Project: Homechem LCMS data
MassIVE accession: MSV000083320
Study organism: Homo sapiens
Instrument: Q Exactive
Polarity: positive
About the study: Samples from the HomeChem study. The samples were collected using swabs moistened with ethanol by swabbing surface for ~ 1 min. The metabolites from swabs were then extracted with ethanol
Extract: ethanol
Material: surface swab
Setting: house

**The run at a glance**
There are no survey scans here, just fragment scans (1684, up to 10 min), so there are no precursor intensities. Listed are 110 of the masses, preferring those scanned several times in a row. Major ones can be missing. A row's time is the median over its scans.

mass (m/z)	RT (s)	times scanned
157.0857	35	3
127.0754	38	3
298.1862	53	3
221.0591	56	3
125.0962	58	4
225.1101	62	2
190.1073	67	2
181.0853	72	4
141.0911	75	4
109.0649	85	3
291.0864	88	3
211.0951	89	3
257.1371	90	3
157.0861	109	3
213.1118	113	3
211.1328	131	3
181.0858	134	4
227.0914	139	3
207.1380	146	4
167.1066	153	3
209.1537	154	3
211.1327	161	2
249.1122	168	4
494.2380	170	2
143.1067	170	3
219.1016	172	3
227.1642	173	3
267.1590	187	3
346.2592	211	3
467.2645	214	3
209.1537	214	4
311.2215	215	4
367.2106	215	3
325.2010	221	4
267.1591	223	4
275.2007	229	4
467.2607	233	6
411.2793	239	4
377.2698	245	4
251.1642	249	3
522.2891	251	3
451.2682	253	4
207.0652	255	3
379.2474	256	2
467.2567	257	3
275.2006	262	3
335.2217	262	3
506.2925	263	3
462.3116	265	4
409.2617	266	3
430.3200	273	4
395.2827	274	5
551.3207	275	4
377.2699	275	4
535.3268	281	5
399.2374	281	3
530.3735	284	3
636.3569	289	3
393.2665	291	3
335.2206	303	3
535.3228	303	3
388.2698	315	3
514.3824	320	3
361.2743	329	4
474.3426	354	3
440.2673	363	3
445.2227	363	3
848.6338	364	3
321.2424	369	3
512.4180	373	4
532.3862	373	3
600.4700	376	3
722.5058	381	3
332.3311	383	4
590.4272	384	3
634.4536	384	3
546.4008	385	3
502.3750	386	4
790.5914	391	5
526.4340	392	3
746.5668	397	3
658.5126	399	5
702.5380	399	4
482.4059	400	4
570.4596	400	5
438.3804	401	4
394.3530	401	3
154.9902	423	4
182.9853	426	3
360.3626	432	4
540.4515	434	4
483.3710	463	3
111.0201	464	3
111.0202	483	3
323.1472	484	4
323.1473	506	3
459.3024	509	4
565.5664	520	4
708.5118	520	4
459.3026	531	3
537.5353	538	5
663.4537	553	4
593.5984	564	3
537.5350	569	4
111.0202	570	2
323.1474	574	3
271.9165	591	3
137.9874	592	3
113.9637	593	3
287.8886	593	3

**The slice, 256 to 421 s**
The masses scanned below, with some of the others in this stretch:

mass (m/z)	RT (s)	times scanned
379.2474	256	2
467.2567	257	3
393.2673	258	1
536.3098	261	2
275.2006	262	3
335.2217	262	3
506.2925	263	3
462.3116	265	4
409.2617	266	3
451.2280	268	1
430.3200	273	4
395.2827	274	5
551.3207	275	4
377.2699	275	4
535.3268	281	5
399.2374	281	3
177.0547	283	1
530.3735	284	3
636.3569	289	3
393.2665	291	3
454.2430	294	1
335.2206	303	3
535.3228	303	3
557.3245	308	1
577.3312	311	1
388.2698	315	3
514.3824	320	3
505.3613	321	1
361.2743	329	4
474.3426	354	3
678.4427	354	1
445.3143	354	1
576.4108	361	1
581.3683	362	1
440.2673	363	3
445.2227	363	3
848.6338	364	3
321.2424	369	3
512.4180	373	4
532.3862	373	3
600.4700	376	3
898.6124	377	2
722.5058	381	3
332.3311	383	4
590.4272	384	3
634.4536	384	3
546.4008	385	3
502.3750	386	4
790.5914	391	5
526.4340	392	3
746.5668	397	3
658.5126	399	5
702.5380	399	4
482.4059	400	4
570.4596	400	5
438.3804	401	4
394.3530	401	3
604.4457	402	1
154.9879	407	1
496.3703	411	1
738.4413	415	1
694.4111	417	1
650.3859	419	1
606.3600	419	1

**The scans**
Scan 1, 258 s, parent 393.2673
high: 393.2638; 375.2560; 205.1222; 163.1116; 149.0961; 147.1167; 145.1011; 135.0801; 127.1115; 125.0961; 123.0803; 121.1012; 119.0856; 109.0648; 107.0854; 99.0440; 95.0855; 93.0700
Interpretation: Ion C20H41O5S+; neutral C20H40O5S, RDBE 1; structure open.
Fragment ions: 93.0700 C7H9+ | 95.0855 C7H11+ | 99.0440 C5H7O2+ | 107.0854 C8H11+ | 109.0648 C7H9O+ | 119.0856 C9H11+ | 121.1012 C9H13+ | 127.1115 C8H15O+ | 145.1011 C11H13+ | 147.1167 C11H15+ | 149.0961 C10H13O+ | 163.1116 C11H15O+ | 205.1222 C13H17O2+ | 375.2560 C20H39O4S+ | 393.2638 C20H41O5S+ (precursor)

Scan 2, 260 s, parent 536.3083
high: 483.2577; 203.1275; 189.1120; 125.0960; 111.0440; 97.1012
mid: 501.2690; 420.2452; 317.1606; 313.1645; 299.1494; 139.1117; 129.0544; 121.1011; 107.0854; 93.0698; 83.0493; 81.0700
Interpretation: Likely formula C25H42O11 ([M+NH4]+, ion C25H46NO11+).
Fragment ions: 81.0700 C6H9+ | 83.0493 C5H7O+ | 93.0698 C7H9+ | 97.1012 C7H13+ | 107.0854 C8H11+ | 111.0440 C6H7O2+ | 121.1011 C9H13+ | 129.0544 C6H9O3+ | 139.1117 C9H15O+ | 189.1120 C9H17O4+ | 203.1275 C10H19O4+ | 299.1494 C15H23O6+ | 313.1645 C16H25O6+ | 317.1606 C15H25O7+ | 483.2577 C25H39O9+ | 501.2690 C25H41O10+

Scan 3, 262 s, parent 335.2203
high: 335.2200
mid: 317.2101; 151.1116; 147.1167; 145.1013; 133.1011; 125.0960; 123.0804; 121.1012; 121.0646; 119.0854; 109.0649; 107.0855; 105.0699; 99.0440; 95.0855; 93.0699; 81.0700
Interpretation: Level 3: related to the [M+H]+ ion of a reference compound, CC1=C(CCC(C)CC(=O)O)C2(C)CCCC(C)(C)C2C(=O)C1, with +O -H2 (+13.9793 Da). Ion C20H31O4+, neutral C20H30O4. The scaffold is a hypothesis.
Fragment ions: 81.0700 C6H9+ | 93.0699 C7H9+ | 95.0855 C7H11+ | 105.0699 C8H9+ | 107.0855 C8H11+ | 109.0649 C7H9O+ | 119.0854 C9H11+ | 121.0646 C8H9O+ | 121.1012 C9H13+ | 133.1011 C10H13+ | 145.1013 C11H13+ | 147.1167 C11H15+ | 151.1116 C10H15O+ | 317.2101 C20H29O3+ | 335.2200 C20H31O4+ (precursor)

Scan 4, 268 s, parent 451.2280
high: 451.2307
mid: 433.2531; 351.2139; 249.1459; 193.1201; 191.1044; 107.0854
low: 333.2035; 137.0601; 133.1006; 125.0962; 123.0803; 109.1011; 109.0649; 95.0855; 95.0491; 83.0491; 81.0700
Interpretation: Tentative composition C22H36NaO8+.
Fragment ions: 81.0700 C6H9+ | 83.0491 C5H7O+ | 95.0491 C6H7O+ | 95.0855 C7H11+ | 107.0854 C8H11+ | 109.0649 C7H9O+ | 109.1011 C8H13+ | 133.1006 C10H13+ | 137.0601 C8H9O2+ | 191.1044 C10H16NaO2+ | 193.1201 C10H18NaO2+ | 249.1459 C13H22NaO3+ | 333.2035 C18H30NaO4+ | 351.2139 C18H32NaO5+ | 451.2307 C22H36NaO8+ (precursor)

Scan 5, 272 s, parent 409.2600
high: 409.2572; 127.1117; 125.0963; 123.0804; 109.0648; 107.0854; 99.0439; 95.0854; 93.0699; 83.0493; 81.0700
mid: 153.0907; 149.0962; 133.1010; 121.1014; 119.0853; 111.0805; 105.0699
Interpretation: Tentative composition C23H37O6+. Another ion of the same compound would help confirm this.
Fragment ions: 81.0700 C6H9+ | 83.0493 C5H7O+ | 93.0699 C7H9+ | 95.0854 C7H11+ | 99.0439 C5H7O2+ | 105.0699 C8H9+ | 107.0854 C8H11+ | 109.0648 C7H9O+ | 111.0805 C7H11O+ | 119.0853 C9H11+ | 121.1014 C9H13+ | 127.1117 C8H15O+ | 133.1010 C10H13+ | 149.0962 C10H13O+ | 153.0907 C9H13O2+ | 409.2572 C23H37O6+ (precursor)

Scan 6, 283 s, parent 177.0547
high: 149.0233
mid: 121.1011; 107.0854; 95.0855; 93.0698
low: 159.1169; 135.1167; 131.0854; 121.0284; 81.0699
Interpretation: Composition C10H9O3+; not identified further.
Ranked candidates for C10H10O4 [M+H-H2O]+: Monoethyl phthalate, CCOC(=O)c1ccccc1C(=O)O: 0.19 | other: 0.81
Fragment ions: 93.0698 C7H9+ | 121.0284 C7H5O2+ | 149.0233 C8H5O3+

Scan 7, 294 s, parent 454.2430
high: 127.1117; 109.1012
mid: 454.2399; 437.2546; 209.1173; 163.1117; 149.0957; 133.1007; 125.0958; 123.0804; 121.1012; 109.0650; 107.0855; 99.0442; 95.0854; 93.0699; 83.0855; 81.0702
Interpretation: Tentative formulas, best first: C23H36NO8+, score 0.71. The first would be C23H32O8 as [M+NH4]+. Under C23H36NO8+: assigned product ions: 209.1173 C12H17O3+, 163.1117 C11H15O+, 149.0957 C10H13O+, 133.1007 C10H13+, 127.1117 C8H15O+, 121.1012 C9H13+, 109.1012 C8H13+, 109.0650 C7H9O+, 107.0855 C8H11+, 99.0442 C5H7O2+, 95.0854 C7H11+, 93.0699 C7H9+, 83.0855 C6H11+, 81.0702 C6H9+.

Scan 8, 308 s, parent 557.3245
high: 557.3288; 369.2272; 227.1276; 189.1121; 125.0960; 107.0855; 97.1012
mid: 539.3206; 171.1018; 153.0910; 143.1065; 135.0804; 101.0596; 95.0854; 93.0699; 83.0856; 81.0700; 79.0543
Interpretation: Fragments with one fitting formula: 171.1018 C9H15O3+, 143.1065 C8H15O2+, 107.0855 C8H11+, 101.0596 C5H9O2+, 97.1012 C7H13+, 95.0854 C7H11+, 93.0699 C7H9+, 83.0856 C6H11+, 81.0700 C6H9+, 79.0543 C6H7+. Tentative formulas, best first: C29H50O8P+, score 0.28; C36H45O5+, score 0.09.

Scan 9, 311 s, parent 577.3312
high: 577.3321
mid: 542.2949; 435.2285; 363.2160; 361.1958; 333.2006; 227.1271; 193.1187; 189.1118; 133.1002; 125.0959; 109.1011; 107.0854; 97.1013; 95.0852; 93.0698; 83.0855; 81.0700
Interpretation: Mass differences fit H2O + NH3 to 542.2949. Fragments with one fitting formula: 109.1011 C8H13+, 107.0854 C8H11+, 97.1013 C7H13+, 95.0852 C7H11+, 93.0698 C7H9+, 83.0855 C6H11+, 81.0700 C6H9+.

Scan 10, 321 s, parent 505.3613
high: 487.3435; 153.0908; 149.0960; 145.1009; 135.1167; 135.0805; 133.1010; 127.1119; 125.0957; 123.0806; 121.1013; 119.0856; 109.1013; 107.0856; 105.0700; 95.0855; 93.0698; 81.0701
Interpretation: Fragments with one fitting formula: 149.0960 C10H13O+, 145.1009 C11H13+, 135.1167 C10H15+, 133.1010 C10H13+, 127.1119 C8H15O+, 121.1013 C9H13+, 119.0856 C9H11+, 109.1013 C8H13+, 107.0856 C8H11+, 105.0700 C8H9+, 95.0855 C7H11+, 93.0698 C7H9+, 81.0701 C6H9+.

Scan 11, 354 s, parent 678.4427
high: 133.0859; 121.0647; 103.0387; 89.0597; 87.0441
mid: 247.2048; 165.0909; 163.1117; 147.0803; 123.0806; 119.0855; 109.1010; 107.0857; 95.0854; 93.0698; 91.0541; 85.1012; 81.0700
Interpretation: Likely formula C34H60O12 ([M+NH4]+, ion C34H64NO12+). This scan alone may not settle the call.
Ranked candidates for C34H60O12 [M+NH4]+: CC(C)(C)CC(C)(C)c1ccc(OCCOCCOCCOCCOCCOCCOCCOCCOCCOCC(=O)O)cc1 (in silico): 0.12 | CCCCCCCCc1ccc(OCCOCCOCCOCCOCCOCCOCCOCCOCCOCC(=O)O)cc1: 0.08 | other: 0.80
Fragment ions: 81.0700 C6H9+ | 85.1012 C6H13+ | 87.0441 C4H7O2+ | 89.0597 C4H9O2+ | 91.0541 C7H7+ | 93.0698 C7H9+ | 95.0854 C7H11+ | 103.0387 C4H7O3+ | 107.0857 C8H11+ | 109.1010 C8H13+ | 119.0855 C9H11+ | 121.0647 C8H9O+ | 133.0859 C6H13O3+ | 147.0803 C10H11O+ | 163.1117 C11H15O+ | 165.0909 C10H13O2+ | 247.2048 C17H27O+

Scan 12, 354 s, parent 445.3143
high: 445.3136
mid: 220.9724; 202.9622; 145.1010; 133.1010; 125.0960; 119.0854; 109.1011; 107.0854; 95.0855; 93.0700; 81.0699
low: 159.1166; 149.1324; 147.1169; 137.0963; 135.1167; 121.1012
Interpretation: Likely formula C22H46O7 ([M+Na]+, ion C22H46NaO7+). Another ion of the same compound would help confirm this.
Fragment ions: 81.0699 C6H9+ | 93.0700 C7H9+ | 95.0855 C7H11+ | 107.0854 C8H11+ | 109.1011 C8H13+ | 119.0854 C9H11+ | 121.1012 C9H13+ | 133.1010 C10H13+ | 135.1167 C10H15+ | 137.0963 C9H13O+ | 145.1010 C11H13+ | 147.1169 C11H15+ | 149.1324 C11H17+ | 159.1166 C12H15+ | 445.3136 C22H46NaO7+ (precursor)

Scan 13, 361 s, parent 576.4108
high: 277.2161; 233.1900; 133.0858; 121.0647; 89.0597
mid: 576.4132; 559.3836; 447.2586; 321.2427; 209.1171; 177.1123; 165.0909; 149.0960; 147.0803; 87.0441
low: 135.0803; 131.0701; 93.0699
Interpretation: [M+NH4]+ of C30H54O9; best candidate, uncertain: Anapoe-X-114, CC(C)(C)CC(C)(C)c1ccc(OCCOCCOCCOCCOCCOCCOCCOCCO)cc1.
Ranked candidates for C30H54O9 [M+NH4]+: Anapoe-X-114, CC(C)(C)CC(C)(C)c1ccc(OCCOCCOCCOCCOCCOCCOCCOCCO)cc1: 0.53 | CCCCCCCCc1ccc(OCCOCCOCCOCCOCCOCCOCCOCCO)cc1: 0.11 | other: 0.36
Fragment ions: 87.0441 C4H7O2+ | 89.0597 C4H9O2+ | 93.0699 C7H9+ | 121.0647 C8H9O+ | 131.0701 C6H11O3+ | 133.0858 C6H13O3+ | 147.0803 C10H11O+ | 149.0960 C10H13O+ | 165.0909 C10H13O2+ | 177.1123 C8H17O4+ | 209.1171 C12H17O3+ | 233.1900 C16H25O+ | 277.2161 C18H29O2+ | 447.2586 C22H39O9+ | 559.3836 C30H55O9+ | 576.4132 C30H58NO9+ (precursor)

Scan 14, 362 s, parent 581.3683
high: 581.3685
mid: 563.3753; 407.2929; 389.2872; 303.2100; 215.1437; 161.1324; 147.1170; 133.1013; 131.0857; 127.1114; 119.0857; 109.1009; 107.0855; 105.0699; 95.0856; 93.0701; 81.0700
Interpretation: Appears at about the same time as scan 13, and the two masses fit one molecule, C30H54O9, as [M+NH4]+ there and [M+Na]+ here. Without that clue: Fragments with one fitting formula: 161.1324 C12H17+, 147.1170 C11H15+, 133.1013 C10H13+, 131.0857 C10H11+, 119.0857 C9H11+, 109.1009 C8H13+, 107.0855 C8H11+, 105.0699 C8H9+, 95.0856 C7H11+, 93.0701 C7H9+, 81.0700 C6H9+.

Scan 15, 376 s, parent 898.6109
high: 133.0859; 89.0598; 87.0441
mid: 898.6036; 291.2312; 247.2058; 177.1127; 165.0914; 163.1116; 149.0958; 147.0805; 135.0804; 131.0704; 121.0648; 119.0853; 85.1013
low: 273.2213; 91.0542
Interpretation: Tentatively CCCCCCCCCc1ccc(OCCOCCOCCOCCOCCOCCOCCOCCOCCOCCOCCOCCOCCOCCOCCO)cc1 or a related isomer (C45H84O16, [M+NH4]+).
Ranked candidates for C45H84O16 [M+NH4]+: CCCCCCCCCc1ccc(OCCOCCOCCOCCOCCOCCOCCOCCOCCOCCOCCOCCOCCOCCOCCO)cc1: 0.39 | CCC(C)CCC(CC)c1ccc(OCCOCCOCCOCCOCCOCCOCCOCCOCCOCCOCCOCCOCCOCCOCCO)cc1: 0.04 | other: 0.57
Fragment ions: 85.1013 C6H13+ | 87.0441 C4H7O2+ | 89.0598 C4H9O2+ | 91.0542 C7H7+ | 119.0853 C9H11+ | 121.0648 C8H9O+ | 131.0704 C6H11O3+ | 133.0859 C6H13O3+ | 147.0805 C10H11O+ | 149.0958 C10H13O+ | 163.1116 C11H15O+ | 165.0914 C10H13O2+ | 177.1127 C8H17O4+ | 247.2058 C17H27O+ | 273.2213 C19H29O+ | 291.2312 C19H31O2+ | 898.6036 C45H88NO16+ (precursor)

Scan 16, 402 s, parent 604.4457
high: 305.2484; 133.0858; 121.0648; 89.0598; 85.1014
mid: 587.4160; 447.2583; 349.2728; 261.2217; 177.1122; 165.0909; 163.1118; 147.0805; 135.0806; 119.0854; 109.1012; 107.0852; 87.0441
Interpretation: Likely formula C32H58O9 ([M+NH4]+, ion C32H62NO9+).
Fragment ions: 85.1014 C6H13+ | 87.0441 C4H7O2+ | 107.0852 C8H11+ | 109.1012 C8H13+ | 119.0854 C9H11+ | 121.0648 C8H9O+ | 147.0805 C10H11O+ | 163.1118 C11H15O+ | 165.0909 C10H13O2+ | 261.2217 C18H29O+ | 305.2484 C20H33O2+ | 447.2583 C22H39O9+ | 587.4160 C32H59O9+

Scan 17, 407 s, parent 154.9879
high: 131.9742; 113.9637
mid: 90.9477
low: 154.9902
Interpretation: Reads as inorganic or metal-containing ion.

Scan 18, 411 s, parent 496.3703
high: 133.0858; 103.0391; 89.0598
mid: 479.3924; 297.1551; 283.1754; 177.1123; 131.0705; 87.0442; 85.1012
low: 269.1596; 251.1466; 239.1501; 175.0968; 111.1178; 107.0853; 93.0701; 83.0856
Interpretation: Fragments with one fitting formula: 133.0858 C6H13O3+, 131.0705 C6H11O3+, 103.0391 C4H7O3+, 89.0598 C4H9O2+, 87.0442 C4H7O2+, 85.1012 C6H13+. Commonly read as 133.0858 (polyethylene glycol unit), 89.0598 (polyethylene glycol unit), though other structures fit.

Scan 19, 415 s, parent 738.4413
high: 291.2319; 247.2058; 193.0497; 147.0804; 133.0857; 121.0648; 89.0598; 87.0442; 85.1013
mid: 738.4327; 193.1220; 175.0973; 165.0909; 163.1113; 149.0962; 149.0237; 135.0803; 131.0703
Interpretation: Fragments with one fitting formula: 149.0962 C10H13O+, 133.0857 C6H13O3+, 131.0703 C6H11O3+, 121.0648 C8H9O+, 89.0598 C4H9O2+, 87.0442 C4H7O2+, 85.1013 C6H13+. Commonly read as 133.0857 (polyethylene glycol unit), 89.0598 (polyethylene glycol unit), though other structures fit. Tentative formulas, best first: C39H64NO12+, score 0.46.

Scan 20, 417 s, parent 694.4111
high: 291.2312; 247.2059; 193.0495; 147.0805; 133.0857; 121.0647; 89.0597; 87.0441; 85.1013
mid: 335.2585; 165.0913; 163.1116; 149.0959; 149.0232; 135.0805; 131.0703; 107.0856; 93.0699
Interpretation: Fragments with one fitting formula: 163.1116 C11H15O+, 149.0959 C10H13O+, 131.0703 C6H11O3+, 121.0647 C8H9O+, 107.0856 C8H11+, 93.0699 C7H9+, 89.0597 C4H9O2+, 87.0441 C4H7O2+, 85.1013 C6H13+. Commonly read as 89.0597 (polyethylene glycol unit), though other structures fit.

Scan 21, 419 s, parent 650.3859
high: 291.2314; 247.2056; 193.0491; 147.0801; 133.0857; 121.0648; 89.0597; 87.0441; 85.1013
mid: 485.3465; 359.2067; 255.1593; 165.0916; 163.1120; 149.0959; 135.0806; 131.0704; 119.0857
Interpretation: Fragments with one fitting formula: 165.0916 C10H13O2+, 163.1120 C11H15O+, 131.0704 C6H11O3+, 121.0648 C8H9O+, 119.0857 C9H11+, 89.0597 C4H9O2+, 87.0441 C4H7O2+, 85.1013 C6H13+. Commonly read as 89.0597 (polyethylene glycol unit), though other structures fit.

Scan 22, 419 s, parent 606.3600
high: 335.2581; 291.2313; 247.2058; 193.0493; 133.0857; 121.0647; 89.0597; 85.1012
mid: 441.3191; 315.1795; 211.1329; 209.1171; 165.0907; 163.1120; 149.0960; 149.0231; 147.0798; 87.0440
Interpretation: Fragments with one fitting formula: 163.1120 C11H15O+, 149.0960 C10H13O+, 133.0857 C6H13O3+, 121.0647 C8H9O+, 89.0597 C4H9O2+, 87.0440 C4H7O2+, 85.1012 C6H13+. Commonly read as 133.0857 (polyethylene glycol unit), 89.0597 (polyethylene glycol unit), though other structures fit. Tentative formulas, best first: C31H53NNaO9+, score 0.12.

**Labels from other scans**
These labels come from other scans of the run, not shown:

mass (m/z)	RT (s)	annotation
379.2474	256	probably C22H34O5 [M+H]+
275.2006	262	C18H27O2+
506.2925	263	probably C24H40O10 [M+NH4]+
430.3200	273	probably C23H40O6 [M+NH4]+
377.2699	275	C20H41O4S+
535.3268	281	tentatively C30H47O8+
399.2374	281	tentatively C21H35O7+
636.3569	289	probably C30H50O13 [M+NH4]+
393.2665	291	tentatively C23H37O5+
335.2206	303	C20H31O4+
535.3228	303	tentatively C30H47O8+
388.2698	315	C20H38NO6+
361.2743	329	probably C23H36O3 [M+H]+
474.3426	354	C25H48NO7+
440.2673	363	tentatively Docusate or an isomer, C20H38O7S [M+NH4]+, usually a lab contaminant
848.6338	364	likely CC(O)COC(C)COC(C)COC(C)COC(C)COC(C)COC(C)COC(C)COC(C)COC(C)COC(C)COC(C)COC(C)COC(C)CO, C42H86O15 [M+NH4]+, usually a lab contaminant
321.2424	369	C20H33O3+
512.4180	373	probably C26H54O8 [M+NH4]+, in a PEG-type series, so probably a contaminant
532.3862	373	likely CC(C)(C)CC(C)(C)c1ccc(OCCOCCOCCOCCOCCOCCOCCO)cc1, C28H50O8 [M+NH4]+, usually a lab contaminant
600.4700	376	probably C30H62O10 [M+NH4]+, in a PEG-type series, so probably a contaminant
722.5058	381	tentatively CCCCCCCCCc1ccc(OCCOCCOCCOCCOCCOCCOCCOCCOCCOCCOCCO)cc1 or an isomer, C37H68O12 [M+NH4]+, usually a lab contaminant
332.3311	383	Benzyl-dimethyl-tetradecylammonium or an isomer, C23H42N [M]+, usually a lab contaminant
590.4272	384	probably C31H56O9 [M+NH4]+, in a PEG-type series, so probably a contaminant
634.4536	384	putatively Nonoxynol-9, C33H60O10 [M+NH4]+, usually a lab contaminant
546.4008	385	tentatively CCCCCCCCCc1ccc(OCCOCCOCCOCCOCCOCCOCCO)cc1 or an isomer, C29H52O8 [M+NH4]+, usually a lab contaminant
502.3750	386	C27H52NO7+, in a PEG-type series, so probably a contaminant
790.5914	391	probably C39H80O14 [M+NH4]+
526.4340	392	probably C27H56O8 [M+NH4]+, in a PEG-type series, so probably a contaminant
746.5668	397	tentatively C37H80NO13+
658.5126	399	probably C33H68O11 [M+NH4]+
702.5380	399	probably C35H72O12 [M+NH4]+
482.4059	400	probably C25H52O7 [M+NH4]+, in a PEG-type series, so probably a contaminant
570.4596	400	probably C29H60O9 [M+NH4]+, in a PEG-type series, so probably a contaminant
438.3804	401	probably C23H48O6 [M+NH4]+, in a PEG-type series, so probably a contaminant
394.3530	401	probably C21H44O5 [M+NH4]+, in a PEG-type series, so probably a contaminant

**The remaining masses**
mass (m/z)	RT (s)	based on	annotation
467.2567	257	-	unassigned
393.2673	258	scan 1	C20H41O5S+
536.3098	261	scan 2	probably C25H42O11 [M+NH4]+
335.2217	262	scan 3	probably C20H30O4 [M+H]+
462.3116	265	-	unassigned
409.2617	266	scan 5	tentatively C23H37O6+
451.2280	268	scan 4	tentatively C22H36NaO8+
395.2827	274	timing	probably [M+H-H2O]+ of the molecule that gives 430.3200 (C23H40O6)
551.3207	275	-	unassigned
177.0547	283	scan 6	C10H9O3+
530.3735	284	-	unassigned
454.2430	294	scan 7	unassigned
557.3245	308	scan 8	unassigned
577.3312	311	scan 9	unassigned
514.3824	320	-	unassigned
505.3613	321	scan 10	unassigned
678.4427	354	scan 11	probably C34H60O12 [M+NH4]+
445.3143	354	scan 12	probably C22H46O7 [M+Na]+
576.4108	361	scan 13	tentatively Anapoe-X-114, C30H54O9 [M+NH4]+, usually a lab contaminant
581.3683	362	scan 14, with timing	probably [M+Na]+ of the molecule that gives 576.4108 (tentatively Anapoe-X-114), usually a lab contaminant
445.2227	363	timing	probably [M+Na]+ of the molecule that gives 440.2673 (tentatively Docusate or an isomer), usually a lab contaminant
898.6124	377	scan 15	tentatively CCCCCCCCCc1ccc(OCCOCCOCCOCCOCCOCCOCCOCCOCCOCCOCCOCCOCCOCCOCCO)cc1 or an isomer, C45H84O16 [M+NH4]+, usually a lab contaminant
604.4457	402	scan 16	probably C32H58O9 [M+NH4]+
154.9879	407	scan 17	probably an inorganic or metal-containing ion
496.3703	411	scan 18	unassigned
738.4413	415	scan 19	unassigned
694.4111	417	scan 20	unassigned
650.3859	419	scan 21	unassigned
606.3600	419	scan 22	unassigned

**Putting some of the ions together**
- At 273 s, 2 masses probably come from one molecule, C23H40O6: 430.3200 [M+NH4]+ and 395.2827 [M+H-H2O]+.
- At 361 s, 2 masses probably come from one molecule, tentatively Anapoe-X-114 (C30H54O9), usually a lab contaminant: 576.4108 [M+NH4]+ and 581.3683 [M+Na]+.
- At 363 s, 2 masses probably come from one molecule, tentatively Docusate or an isomer (C20H38O7S), usually a lab contaminant: 440.2673 [M+NH4]+ and 445.2227 [M+Na]+.